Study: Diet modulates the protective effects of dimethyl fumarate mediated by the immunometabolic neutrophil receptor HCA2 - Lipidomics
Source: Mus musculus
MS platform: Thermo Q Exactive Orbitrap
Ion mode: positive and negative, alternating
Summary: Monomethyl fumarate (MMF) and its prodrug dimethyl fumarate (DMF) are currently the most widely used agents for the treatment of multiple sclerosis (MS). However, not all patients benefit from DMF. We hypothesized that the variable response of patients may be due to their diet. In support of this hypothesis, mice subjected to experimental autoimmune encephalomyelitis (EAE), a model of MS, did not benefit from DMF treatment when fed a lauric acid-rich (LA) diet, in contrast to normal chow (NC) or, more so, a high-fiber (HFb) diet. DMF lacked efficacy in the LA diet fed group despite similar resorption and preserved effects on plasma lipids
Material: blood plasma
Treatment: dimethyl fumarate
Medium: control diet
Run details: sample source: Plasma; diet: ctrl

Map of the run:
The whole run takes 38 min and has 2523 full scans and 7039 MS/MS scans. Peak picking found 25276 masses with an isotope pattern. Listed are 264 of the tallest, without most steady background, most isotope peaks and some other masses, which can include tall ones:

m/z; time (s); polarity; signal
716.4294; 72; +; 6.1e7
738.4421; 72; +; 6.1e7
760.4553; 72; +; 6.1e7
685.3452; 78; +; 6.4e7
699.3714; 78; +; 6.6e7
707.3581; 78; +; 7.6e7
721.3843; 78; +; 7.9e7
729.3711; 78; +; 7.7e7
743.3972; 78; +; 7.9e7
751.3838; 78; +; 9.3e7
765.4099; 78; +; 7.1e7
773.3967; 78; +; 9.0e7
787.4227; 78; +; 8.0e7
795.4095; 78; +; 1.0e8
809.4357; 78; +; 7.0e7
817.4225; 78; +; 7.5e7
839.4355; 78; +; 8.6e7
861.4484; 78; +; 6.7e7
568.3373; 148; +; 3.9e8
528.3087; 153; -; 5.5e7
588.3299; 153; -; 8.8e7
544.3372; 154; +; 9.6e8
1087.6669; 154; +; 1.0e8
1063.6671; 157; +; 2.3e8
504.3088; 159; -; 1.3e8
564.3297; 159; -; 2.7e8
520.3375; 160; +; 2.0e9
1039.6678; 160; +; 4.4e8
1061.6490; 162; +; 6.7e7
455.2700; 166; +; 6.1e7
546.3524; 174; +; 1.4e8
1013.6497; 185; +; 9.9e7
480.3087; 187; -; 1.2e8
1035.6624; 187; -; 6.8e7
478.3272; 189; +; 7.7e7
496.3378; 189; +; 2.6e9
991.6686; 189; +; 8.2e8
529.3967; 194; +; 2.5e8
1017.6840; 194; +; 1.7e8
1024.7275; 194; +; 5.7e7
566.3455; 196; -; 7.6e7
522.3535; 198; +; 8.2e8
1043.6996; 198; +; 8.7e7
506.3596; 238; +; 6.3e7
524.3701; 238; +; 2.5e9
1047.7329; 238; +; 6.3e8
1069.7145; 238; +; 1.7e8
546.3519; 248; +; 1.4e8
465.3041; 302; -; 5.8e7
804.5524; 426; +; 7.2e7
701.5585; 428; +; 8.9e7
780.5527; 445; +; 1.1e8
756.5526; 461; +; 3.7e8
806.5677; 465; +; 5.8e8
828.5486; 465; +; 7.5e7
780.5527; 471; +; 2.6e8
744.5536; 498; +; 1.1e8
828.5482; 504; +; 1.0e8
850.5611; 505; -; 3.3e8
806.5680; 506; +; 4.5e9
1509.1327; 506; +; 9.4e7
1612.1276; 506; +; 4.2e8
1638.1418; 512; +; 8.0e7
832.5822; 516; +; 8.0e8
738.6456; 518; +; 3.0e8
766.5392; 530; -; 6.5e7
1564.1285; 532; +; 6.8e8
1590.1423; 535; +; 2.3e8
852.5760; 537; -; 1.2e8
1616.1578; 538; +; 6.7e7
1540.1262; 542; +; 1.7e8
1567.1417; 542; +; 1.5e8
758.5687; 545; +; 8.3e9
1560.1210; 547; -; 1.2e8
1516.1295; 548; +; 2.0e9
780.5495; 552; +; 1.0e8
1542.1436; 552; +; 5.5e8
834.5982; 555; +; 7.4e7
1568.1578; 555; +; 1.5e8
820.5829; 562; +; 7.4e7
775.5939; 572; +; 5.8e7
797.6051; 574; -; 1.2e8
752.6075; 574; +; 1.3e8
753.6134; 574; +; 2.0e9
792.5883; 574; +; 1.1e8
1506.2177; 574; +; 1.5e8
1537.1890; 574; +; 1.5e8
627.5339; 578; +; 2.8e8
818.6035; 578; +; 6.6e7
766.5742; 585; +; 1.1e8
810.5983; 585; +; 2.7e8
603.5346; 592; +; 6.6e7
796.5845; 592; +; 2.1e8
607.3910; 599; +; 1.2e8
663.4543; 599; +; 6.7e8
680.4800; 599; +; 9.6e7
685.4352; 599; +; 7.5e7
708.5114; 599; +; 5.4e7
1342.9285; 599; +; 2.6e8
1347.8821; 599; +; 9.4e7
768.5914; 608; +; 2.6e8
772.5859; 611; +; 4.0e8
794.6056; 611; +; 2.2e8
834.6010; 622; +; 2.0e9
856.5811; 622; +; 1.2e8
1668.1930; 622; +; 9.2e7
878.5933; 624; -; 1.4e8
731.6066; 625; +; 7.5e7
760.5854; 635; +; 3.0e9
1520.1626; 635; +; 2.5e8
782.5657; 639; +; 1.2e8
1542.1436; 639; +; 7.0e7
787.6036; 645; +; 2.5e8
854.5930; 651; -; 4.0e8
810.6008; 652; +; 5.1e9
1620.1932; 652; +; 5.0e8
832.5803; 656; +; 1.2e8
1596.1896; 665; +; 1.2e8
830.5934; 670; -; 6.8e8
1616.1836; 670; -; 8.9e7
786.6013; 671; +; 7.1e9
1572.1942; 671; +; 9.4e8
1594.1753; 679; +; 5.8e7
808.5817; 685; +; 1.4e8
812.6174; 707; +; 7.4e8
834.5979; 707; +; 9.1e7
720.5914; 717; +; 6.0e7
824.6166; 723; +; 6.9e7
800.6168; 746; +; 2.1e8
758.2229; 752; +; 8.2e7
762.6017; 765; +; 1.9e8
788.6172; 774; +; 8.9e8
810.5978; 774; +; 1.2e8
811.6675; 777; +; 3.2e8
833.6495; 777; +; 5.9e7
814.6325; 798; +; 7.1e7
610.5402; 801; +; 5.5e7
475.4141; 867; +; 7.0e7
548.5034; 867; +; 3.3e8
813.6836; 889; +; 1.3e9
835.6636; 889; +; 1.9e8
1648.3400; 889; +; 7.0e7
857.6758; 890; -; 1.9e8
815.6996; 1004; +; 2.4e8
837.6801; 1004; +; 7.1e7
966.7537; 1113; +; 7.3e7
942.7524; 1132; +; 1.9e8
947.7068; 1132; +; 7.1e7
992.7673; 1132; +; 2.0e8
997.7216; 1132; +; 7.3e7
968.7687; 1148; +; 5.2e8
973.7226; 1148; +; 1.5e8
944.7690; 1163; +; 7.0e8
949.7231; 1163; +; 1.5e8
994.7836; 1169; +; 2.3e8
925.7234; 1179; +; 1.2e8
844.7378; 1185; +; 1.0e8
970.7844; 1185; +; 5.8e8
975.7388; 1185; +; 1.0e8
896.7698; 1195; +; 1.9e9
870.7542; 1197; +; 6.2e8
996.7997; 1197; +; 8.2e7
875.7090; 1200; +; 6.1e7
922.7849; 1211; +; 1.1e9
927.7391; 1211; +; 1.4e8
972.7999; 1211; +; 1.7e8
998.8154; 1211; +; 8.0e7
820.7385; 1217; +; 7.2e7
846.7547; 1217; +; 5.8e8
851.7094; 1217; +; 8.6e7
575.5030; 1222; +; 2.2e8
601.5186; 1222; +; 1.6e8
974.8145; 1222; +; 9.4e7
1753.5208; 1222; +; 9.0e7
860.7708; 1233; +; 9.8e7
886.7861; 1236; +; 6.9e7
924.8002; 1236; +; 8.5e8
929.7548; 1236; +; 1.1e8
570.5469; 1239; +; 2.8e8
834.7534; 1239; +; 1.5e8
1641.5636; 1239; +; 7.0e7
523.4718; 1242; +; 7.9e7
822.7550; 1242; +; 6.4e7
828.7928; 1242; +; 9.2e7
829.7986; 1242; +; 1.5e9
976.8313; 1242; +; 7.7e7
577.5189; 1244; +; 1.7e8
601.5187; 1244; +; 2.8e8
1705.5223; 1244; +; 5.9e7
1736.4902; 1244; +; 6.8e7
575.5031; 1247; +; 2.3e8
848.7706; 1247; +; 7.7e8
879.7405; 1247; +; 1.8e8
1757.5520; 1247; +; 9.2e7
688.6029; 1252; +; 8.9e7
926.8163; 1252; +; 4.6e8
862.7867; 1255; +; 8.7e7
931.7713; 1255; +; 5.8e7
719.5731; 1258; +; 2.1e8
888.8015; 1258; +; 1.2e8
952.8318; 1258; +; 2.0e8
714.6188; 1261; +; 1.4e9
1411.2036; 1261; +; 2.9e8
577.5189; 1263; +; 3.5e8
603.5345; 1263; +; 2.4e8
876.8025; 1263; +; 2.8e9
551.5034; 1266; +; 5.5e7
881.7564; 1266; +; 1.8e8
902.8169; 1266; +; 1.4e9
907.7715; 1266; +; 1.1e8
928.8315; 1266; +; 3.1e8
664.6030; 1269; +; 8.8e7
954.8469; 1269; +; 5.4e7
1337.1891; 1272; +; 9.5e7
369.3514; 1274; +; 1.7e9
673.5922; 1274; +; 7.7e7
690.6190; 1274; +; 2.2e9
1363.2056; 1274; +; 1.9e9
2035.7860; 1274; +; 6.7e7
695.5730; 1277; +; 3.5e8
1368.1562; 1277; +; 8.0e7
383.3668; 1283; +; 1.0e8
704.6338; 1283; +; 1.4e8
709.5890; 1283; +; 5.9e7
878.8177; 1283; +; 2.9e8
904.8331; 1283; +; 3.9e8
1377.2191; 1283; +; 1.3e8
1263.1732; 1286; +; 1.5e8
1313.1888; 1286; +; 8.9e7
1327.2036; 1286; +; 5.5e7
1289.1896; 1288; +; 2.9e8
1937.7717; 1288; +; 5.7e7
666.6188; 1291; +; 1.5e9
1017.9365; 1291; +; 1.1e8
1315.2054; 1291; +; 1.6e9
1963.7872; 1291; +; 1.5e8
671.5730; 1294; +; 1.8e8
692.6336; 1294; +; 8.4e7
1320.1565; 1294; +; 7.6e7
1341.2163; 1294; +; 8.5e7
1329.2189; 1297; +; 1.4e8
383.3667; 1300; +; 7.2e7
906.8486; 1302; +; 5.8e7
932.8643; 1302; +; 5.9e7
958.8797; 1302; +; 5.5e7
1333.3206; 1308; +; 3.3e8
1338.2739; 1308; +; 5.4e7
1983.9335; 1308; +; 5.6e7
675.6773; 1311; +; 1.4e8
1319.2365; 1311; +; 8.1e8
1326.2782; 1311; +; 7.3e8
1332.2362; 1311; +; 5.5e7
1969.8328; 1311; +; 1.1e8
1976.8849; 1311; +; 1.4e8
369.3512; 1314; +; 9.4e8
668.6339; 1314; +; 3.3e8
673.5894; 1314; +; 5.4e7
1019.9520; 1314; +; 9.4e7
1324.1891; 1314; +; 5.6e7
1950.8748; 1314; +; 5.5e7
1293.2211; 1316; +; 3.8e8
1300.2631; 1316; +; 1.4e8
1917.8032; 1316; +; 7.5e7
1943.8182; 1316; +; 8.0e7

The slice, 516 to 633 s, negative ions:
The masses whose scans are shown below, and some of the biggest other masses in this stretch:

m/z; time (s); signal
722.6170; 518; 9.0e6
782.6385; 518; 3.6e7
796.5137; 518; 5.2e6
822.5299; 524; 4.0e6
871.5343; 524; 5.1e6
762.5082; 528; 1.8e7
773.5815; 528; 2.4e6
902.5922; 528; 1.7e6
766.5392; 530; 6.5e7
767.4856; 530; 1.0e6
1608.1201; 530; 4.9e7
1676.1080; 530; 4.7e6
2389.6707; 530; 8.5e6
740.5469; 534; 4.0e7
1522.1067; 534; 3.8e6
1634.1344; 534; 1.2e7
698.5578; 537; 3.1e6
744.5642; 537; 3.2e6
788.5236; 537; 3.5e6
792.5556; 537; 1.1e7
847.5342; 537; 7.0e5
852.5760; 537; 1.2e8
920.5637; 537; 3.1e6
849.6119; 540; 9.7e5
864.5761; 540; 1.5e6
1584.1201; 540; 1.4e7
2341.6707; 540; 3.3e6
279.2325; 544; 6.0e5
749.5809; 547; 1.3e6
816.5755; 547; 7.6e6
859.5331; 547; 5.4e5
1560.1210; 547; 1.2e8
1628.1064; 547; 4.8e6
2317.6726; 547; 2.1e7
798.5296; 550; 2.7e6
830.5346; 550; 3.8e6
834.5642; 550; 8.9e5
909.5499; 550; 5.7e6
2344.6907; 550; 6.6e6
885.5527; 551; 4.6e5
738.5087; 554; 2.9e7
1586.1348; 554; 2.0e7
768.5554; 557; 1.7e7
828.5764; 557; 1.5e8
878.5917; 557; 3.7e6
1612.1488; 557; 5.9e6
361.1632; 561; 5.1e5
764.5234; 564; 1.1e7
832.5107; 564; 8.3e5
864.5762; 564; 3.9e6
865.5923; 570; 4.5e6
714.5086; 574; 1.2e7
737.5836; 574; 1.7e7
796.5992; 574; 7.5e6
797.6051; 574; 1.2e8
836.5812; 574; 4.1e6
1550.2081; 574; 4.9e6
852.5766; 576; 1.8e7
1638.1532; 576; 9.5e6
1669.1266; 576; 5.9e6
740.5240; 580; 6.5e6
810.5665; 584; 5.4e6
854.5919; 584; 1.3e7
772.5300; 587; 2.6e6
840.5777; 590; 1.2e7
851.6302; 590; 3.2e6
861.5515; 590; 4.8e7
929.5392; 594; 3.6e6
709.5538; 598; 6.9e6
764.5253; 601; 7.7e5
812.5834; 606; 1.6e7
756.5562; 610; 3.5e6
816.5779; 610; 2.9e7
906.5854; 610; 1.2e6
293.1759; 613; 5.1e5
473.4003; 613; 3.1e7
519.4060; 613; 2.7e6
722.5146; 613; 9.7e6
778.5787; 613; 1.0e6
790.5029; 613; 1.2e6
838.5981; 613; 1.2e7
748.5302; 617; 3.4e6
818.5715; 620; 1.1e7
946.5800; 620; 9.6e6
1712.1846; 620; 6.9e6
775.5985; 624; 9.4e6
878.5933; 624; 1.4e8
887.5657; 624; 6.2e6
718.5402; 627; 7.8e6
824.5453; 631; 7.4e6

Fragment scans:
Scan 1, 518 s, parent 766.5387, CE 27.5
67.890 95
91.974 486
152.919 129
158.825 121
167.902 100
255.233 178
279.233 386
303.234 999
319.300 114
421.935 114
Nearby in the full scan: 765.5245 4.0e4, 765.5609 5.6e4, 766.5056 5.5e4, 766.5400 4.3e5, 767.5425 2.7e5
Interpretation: Likely formula C43H78NO8P ([M-H]-, ion C43H77NO8P-). Confidence 0.95. Class: Glycerophospholipids.

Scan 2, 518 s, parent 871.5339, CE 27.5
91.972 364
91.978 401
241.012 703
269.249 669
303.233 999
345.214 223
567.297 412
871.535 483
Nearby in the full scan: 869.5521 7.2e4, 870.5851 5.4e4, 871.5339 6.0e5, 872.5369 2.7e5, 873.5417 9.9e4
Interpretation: Lipid: PI 17:0_20:4 (C46H81O13P, [M-H]-).

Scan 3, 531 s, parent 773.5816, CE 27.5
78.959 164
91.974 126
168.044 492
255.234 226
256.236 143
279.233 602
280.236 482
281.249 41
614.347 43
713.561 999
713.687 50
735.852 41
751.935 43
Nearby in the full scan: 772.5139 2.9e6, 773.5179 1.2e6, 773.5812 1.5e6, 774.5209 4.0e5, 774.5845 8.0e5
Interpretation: Lipid: SM 36:2;O2 (C41H81N2O6P, [M+HCOO]-).

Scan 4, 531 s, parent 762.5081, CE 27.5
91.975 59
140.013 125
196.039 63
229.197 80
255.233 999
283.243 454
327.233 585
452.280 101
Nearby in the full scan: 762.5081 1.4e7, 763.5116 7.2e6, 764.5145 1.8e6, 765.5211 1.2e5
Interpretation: The fragments point to phosphatidylethanolamine: PE 16:0_22:6, C43H74NO8P, [M-H]-.

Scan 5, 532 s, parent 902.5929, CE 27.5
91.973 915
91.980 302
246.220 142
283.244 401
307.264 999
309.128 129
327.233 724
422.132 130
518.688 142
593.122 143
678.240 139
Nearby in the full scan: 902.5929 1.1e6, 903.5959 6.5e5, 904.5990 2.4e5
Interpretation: Assigned ions: 307.264 C20H35O2-, 283.244 C21H31-. Composition C51H85NO10P-; not identified further. Confidence 0.99. Class: Glycerophospholipids.

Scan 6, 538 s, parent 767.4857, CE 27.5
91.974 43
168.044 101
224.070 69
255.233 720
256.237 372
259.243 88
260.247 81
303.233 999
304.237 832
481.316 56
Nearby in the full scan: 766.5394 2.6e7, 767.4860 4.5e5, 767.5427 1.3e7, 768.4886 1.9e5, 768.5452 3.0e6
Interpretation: Fragments: 303.233 C20H31O2-, 259.243 C19H31-, 255.233 C16H31O2-. Likely formula C42H73O10P ([M-H]-, ion C42H72O10P-). Confidence 0.97. Class: Glycerophospholipids.

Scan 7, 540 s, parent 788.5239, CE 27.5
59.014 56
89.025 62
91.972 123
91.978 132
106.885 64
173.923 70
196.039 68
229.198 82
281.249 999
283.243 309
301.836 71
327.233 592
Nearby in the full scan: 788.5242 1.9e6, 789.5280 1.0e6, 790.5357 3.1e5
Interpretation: Lipid: PE 18:1_22:6 (C45H76NO8P, [M-H]-).

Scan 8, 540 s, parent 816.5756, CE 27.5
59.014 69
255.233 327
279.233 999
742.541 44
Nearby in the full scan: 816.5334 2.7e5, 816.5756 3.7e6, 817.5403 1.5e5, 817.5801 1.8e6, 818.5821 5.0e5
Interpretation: The fragments point to phosphatidylcholine: PC 16:0_18:2, C42H80NO8P, [M+CH3COO]-.

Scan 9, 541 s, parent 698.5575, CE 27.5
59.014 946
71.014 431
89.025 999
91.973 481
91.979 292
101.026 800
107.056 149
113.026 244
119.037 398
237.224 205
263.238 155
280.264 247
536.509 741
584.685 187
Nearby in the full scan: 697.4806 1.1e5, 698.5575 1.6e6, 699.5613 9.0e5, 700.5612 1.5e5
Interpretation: Peaks explained: 536.509 C34H66NO3-, 101.026 C4H5O3-, 89.025 C3H5O3-, 59.014 C2H3O2-. Lipid HexCer 34:1;O2 (C40H77NO8, [M-H]-); chains and positions are not fixed. Confidence 0.91.

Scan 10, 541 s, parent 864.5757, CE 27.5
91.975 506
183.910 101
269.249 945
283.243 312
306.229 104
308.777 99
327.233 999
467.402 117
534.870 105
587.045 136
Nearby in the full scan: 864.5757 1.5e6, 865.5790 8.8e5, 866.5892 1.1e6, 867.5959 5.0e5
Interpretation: Fragments: 306.229 C15H32NO5-, 283.243 C21H31-, 269.249 C17H33O2-. Ion formula probably C48H83NO10P-.

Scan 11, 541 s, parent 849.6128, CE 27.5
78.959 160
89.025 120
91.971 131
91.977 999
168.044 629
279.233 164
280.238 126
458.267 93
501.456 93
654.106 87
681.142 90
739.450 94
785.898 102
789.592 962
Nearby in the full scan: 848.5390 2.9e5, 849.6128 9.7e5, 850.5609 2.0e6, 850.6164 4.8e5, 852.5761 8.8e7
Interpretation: Precursor loses C2H4O2 to 789.592. Fragments with one fitting formula: 89.025 C3H5O3-.

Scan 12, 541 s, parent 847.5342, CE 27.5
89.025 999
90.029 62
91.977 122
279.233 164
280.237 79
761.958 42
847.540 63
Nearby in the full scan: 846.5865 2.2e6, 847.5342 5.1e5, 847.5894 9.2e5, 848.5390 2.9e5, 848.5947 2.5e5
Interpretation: Ion formula probably C44H80O13P-. Confidence 0.66. The spectrum may be mixed.

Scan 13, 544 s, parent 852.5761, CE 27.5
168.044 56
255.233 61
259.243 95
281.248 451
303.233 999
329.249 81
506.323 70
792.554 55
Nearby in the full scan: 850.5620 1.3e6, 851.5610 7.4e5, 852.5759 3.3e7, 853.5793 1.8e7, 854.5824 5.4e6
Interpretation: Lipid: PC 18:1_20:4 (C46H82NO8P, [M+HCOO]-).

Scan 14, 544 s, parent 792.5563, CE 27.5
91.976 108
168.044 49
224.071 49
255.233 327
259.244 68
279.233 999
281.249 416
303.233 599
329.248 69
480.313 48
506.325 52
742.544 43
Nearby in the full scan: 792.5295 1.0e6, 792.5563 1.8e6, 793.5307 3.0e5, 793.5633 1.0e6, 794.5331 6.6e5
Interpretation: Peaks explained: 303.233 C20H31O2-, 281.249 C18H33O2-, 279.233 C18H31O2-. Composition C45H79NO8P-; not identified further. Confidence 0.98. Class: Glycerophospholipids.

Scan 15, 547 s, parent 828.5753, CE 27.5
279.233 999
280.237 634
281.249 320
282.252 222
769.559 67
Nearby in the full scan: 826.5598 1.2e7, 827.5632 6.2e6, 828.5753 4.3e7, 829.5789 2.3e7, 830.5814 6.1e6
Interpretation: Assigned product ions: 281.249 C18H33O2-, 279.233 C18H31O2-. Likely formula C44H82NO8P ([M+HCOO]-, ion C45H83NO10P-). Confidence 0.97. Class: Glycerophospholipids.

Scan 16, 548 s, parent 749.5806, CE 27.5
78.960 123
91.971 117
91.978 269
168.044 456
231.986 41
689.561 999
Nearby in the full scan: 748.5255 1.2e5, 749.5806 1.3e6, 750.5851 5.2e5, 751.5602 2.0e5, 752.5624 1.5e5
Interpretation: Assigned ions: 689.561 C38H78N2O6P-, 168.044 C4H11NO4P-. SM 34:0;O2, C39H81N2O6P, [M+HCOO]-; sphingomyelin by its class-specific fragments.

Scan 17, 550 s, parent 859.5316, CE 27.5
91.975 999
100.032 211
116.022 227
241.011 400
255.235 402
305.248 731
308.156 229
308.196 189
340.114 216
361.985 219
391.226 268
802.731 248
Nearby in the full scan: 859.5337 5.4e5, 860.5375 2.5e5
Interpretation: The fragments point to phosphatidylinositol: PI 16:0_20:3, C45H81O13P, [M-H]-.

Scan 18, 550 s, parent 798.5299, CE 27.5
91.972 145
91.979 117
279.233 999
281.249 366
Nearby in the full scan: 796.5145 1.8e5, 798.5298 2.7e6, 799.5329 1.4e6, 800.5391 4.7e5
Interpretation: Lipid PE 36:4 (C41H74NO8P, [M+CH3COO]-); chains and positions are not fixed. This ion alone may not settle the call. Confidence 0.92.

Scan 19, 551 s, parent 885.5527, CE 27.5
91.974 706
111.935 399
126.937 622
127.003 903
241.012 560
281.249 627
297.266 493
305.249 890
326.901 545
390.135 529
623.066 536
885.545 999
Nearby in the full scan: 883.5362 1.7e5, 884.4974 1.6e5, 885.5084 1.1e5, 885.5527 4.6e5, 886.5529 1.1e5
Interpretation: Fragment formulas: 305.249 C20H33O2-, 281.249 C18H33O2-, 241.012 C6H10O8P-. Lipid: PI 18:1_20:3 (C47H83O13P, [M-H]-).

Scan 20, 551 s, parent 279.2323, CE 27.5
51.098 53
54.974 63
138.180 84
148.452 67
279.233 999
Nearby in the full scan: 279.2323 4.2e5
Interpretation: Comes out with scan 8, which has this ion among its fragments, so it may be a piece broken off in the ion source. From this scan alone: Ion formula probably C18H31O2-. May be an in-source fragment.

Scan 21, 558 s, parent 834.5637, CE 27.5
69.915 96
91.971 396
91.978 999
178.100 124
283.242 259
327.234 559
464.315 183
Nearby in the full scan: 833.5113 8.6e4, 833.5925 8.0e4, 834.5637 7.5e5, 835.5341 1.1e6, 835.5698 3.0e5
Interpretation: Assigned product ions: 464.315 C23H47NO6P-, 283.242 C21H31-. Ion formula probably C47H81NO9P-. Much of the strong signal is not assigned to this ion.

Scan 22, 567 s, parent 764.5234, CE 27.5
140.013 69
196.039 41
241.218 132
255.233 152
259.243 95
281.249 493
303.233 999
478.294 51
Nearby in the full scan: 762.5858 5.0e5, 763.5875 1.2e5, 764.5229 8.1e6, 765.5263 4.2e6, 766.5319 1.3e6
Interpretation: [M-H]- of PE 18:1_20:4, C43H76NO8P (rule-based lipid annotation).

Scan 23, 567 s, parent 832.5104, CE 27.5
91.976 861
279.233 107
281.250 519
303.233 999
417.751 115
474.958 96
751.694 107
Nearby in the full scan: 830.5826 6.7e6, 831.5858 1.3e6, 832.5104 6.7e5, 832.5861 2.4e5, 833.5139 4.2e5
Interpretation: Elutes with scan 22, and the two masses fit one molecule, C43H76NO8P, as [M-H]- there and [M-H+HCOONa]- here. A weak lead: PE 38:5, C43H76NO8P, [M-H+HCOONa]-. This ion alone may not settle the call. Confidence 0.63.

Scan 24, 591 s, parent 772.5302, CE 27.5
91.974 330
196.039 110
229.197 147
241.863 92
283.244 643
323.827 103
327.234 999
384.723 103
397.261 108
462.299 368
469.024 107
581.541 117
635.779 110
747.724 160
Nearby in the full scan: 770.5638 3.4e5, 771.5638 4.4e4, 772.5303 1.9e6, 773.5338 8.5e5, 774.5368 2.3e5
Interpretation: Fragment formulas: 462.299 C23H45NO6P-, 283.244 C21H31-. A weak lead: PE O-40:8, C45H76NO7P, [M-H]-. Confidence 0.56.

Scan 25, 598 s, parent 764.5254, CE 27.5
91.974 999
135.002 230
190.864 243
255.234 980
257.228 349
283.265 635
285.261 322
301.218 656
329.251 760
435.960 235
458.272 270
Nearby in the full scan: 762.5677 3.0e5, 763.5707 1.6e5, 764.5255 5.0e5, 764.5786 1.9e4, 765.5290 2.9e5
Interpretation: Composition C43H75NO8P-; not identified further. Confidence 0.97. Class: Glycerophospholipids.

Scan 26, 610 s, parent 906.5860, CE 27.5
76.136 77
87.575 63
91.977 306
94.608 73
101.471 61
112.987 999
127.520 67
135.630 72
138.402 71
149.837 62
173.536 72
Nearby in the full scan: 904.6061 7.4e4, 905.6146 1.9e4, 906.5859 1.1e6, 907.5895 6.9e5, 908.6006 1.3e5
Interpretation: Composition C48H86NNaO11P-; not identified further. This ion alone may not settle the call.

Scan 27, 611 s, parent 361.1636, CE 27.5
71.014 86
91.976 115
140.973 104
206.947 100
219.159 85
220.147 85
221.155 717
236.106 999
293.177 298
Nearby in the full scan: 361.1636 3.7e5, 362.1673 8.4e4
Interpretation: Likely formula C17H26O4 ([M-H+HCOONa]-, ion C18H26NaO6-). This ion alone may not settle the call. Confidence 0.88.

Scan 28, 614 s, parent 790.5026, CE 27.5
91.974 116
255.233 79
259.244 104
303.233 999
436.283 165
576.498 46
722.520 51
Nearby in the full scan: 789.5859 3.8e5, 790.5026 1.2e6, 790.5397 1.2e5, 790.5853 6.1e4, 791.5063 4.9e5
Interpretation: Likely the lipid PE O-36:5 (C41H74NO7P, [M-H+HCOONa]-). This ion alone may not settle the call. Confidence 0.87.

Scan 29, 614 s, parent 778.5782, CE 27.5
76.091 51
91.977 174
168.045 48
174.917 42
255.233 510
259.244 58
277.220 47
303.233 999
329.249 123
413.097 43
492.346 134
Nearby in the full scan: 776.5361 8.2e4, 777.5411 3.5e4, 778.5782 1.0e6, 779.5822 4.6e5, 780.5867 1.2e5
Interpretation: Likely formula C45H82NO7P ([M-H]-, ion C45H81NO7P-). Confidence 0.88. Class: Glycerophospholipids.

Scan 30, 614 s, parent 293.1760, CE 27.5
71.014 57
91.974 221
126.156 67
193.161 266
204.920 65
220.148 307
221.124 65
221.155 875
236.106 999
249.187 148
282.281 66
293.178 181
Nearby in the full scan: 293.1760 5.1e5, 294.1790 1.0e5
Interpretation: Likely CC(C)(C)C1=CC(O)(CCC(=O)O)C=C(C(C)(C)C)C1=O or a close isomer (C17H26O4, [M-H]-). Confidence 0.80. Class: Prenol lipids.
Candidates for C17H26O4 [M-H]-, with the chance of each: CC(C)(C)C1=CC(O)(CCC(=O)O)C=C(C(C)(C)C)C1=O (0.43) | something else (0.57)

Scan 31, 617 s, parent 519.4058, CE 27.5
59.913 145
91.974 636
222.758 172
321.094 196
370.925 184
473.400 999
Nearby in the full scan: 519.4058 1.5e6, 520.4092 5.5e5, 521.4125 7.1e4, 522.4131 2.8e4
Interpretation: Ion formula probably C32H55O5-.

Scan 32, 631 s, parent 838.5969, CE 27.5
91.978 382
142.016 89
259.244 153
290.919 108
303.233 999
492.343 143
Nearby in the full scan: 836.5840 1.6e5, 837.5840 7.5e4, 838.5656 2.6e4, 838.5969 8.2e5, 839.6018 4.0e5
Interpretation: Likely formula C46H84NO7P ([M+HCOO]-, ion C47H85NO9P-). Confidence 0.72. Class: Glycerophospholipids.

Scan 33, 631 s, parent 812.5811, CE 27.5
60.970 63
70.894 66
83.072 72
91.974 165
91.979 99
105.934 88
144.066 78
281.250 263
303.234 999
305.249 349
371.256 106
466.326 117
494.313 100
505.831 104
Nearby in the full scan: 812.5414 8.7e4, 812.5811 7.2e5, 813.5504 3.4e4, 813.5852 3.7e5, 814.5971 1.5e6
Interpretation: Fragment formulas: 371.256 C17H40O6P-, 305.249 C20H33O2-, 303.234 C20H31O2-, 281.250 C18H33O2-. A weak lead: PC O-36:4, C44H82NO7P, [M+HCOO]-. Confidence 0.51.

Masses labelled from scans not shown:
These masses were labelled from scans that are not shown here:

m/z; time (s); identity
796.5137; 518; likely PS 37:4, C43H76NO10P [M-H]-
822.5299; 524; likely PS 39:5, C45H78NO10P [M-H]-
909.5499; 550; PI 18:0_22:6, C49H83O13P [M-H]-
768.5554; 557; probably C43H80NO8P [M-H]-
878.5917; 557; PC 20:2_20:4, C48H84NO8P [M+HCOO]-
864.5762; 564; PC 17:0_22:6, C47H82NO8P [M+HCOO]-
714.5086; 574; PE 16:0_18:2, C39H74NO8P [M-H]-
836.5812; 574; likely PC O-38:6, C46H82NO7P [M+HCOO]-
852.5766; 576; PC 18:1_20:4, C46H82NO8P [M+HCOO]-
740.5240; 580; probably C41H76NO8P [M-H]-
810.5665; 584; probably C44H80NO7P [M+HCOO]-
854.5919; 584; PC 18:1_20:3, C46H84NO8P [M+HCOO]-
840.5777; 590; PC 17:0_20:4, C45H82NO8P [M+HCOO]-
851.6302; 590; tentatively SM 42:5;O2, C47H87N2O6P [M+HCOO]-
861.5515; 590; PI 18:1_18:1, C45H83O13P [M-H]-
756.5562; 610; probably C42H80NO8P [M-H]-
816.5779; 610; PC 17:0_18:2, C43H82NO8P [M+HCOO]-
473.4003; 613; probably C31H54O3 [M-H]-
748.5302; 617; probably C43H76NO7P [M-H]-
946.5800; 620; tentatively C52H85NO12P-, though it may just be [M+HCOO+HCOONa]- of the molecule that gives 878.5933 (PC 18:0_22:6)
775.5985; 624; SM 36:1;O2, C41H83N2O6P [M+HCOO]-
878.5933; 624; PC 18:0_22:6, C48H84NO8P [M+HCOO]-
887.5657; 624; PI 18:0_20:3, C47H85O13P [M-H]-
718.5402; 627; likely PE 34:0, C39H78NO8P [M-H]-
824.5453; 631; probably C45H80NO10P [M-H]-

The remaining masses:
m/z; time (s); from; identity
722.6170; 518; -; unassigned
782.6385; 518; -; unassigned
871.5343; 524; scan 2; PI 17:0_20:4, C46H81O13P [M-H]-
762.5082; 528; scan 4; PE 16:0_22:6, C43H74NO8P [M-H]-
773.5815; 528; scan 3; SM 36:2;O2, C41H81N2O6P [M+HCOO]-
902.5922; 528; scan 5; C51H85NO10P-
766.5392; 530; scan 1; probably C43H78NO8P [M-H]-
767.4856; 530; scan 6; probably C42H73O10P [M-H]-
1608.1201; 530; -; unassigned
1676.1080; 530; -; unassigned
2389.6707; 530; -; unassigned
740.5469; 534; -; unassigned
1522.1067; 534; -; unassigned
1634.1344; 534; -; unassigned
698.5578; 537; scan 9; HexCer 34:1;O2, C40H77NO8 [M-H]-
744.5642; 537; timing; probably [M+HCOO]- of the molecule that gives 698.5578 (HexCer 34:1;O2)
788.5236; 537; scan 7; PE 18:1_22:6, C45H76NO8P [M-H]-
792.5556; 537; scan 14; C45H79NO8P-
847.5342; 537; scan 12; tentatively C44H80O13P- (the spectrum may be mixed)
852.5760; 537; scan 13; PC 18:1_20:4, C46H82NO8P [M+HCOO]-
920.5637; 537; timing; probably [M+HCOO+HCOONa]- of the molecule that gives 852.5760 (PC 18:1_20:4)
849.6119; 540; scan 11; unassigned
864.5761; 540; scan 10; tentatively C48H83NO10P-
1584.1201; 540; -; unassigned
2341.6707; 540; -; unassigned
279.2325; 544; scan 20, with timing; C18H31O2-, probably an in-source fragment of the molecule that gives 816.5755 (PC 16:0_18:2)
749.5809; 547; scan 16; SM 34:0;O2, C39H81N2O6P [M+HCOO]-
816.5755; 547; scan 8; PC 16:0_18:2, C42H80NO8P [M+CH3COO]-
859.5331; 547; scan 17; PI 16:0_20:3, C45H81O13P [M-H]-
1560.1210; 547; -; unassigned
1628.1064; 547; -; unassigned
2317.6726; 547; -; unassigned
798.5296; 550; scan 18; likely PE 36:4, C41H74NO8P [M+CH3COO]-
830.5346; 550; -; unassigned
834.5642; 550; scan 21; tentatively C47H81NO9P- (the spectrum may be mixed)
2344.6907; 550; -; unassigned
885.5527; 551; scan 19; PI 18:1_20:3, C47H83O13P [M-H]-
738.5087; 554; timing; probably [M-H]- of the molecule that gives 798.5296 (likely PE 36:4)
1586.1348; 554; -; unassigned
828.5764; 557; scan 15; probably C44H82NO8P [M+HCOO]-
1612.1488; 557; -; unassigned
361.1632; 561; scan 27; probably C17H26O4 [M-H+HCOONa]-
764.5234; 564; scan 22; PE 18:1_20:4, C43H76NO8P [M-H]-
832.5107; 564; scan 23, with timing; probably [M-H+HCOONa]- of the molecule that gives 764.5234 (PE 18:1_20:4)
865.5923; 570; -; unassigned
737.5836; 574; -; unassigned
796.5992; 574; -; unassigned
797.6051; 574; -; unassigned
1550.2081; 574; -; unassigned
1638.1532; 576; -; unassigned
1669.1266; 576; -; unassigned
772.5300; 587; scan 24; tentatively PE O-40:8, C45H76NO7P [M-H]-
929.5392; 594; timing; probably [M-H+HCOONa]- of the molecule that gives 861.5515 (PI 18:1_18:1)
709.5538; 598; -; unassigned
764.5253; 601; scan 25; C43H75NO8P-
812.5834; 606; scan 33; tentatively PC O-36:4, C44H82NO7P [M+HCOO]-
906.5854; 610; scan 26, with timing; probably [M+HCOO+HCOONa]- of the molecule that gives 838.5981 (C46H84NO7P)
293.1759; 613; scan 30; likely CC(C)(C)C1=CC(O)(CCC(=O)O)C=C(C(C)(C)C)C1=O or an isomer, C17H26O4 [M-H]-, usually a lab contaminant
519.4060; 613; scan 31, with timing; probably [M+HCOO]- of the molecule that gives 473.4003 (C31H54O3)
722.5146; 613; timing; probably [M-H]- of the molecule that gives 790.5029 (likely PE O-36:5)
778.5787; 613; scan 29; probably C45H82NO7P [M-H]-
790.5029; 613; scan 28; likely PE O-36:5, C41H74NO7P [M-H+HCOONa]-
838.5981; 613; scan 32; probably C46H84NO7P [M+HCOO]-
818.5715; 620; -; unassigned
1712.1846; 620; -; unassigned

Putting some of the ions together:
- At 537 s, 2 masses probably come from one molecule, PC 18:1_20:4 (C46H82NO8P): 852.5760 [M+HCOO]- and 920.5637 [M+HCOO+HCOONa]-.
- At 537 s, 2 masses probably come from one molecule, HexCer 34:1;O2 (C40H77NO8): 698.5578 [M-H]- and 744.5642 [M+HCOO]-.
- At 547 s, 2 masses probably come from one molecule, PC 16:0_18:2 (C42H80NO8P): 816.5755 [M+CH3COO]- and 279.2325 fragment.
- At 550 s, 2 masses probably come from one molecule, likely PE 36:4 (C41H74NO8P): 798.5296 [M+CH3COO]- and 738.5087 [M-H]-.
- At 564 s, 2 masses probably come from one molecule, PE 18:1_20:4 (C43H76NO8P): 764.5234 [M-H]- and 832.5107 [M-H+HCOONa]-.
- At 590 s, 2 masses probably come from one molecule, PI 18:1_18:1 (C45H83O13P): 861.5515 [M-H]- and 929.5392 [M-H+HCOONa]-.
- At 613 s, 2 masses probably come from one molecule, likely PE O-36:5 (C41H74NO7P): 790.5029 [M-H+HCOONa]- and 722.5146 [M-H]-.
- At 613 s, 2 masses probably come from one molecule, C46H84NO7P: 838.5981 [M+HCOO]- and 906.5854 [M+HCOO+HCOONa]-.
- At 613 s, 2 masses probably come from one molecule, C31H54O3: 473.4003 [M-H]- and 519.4060 [M+HCOO]-.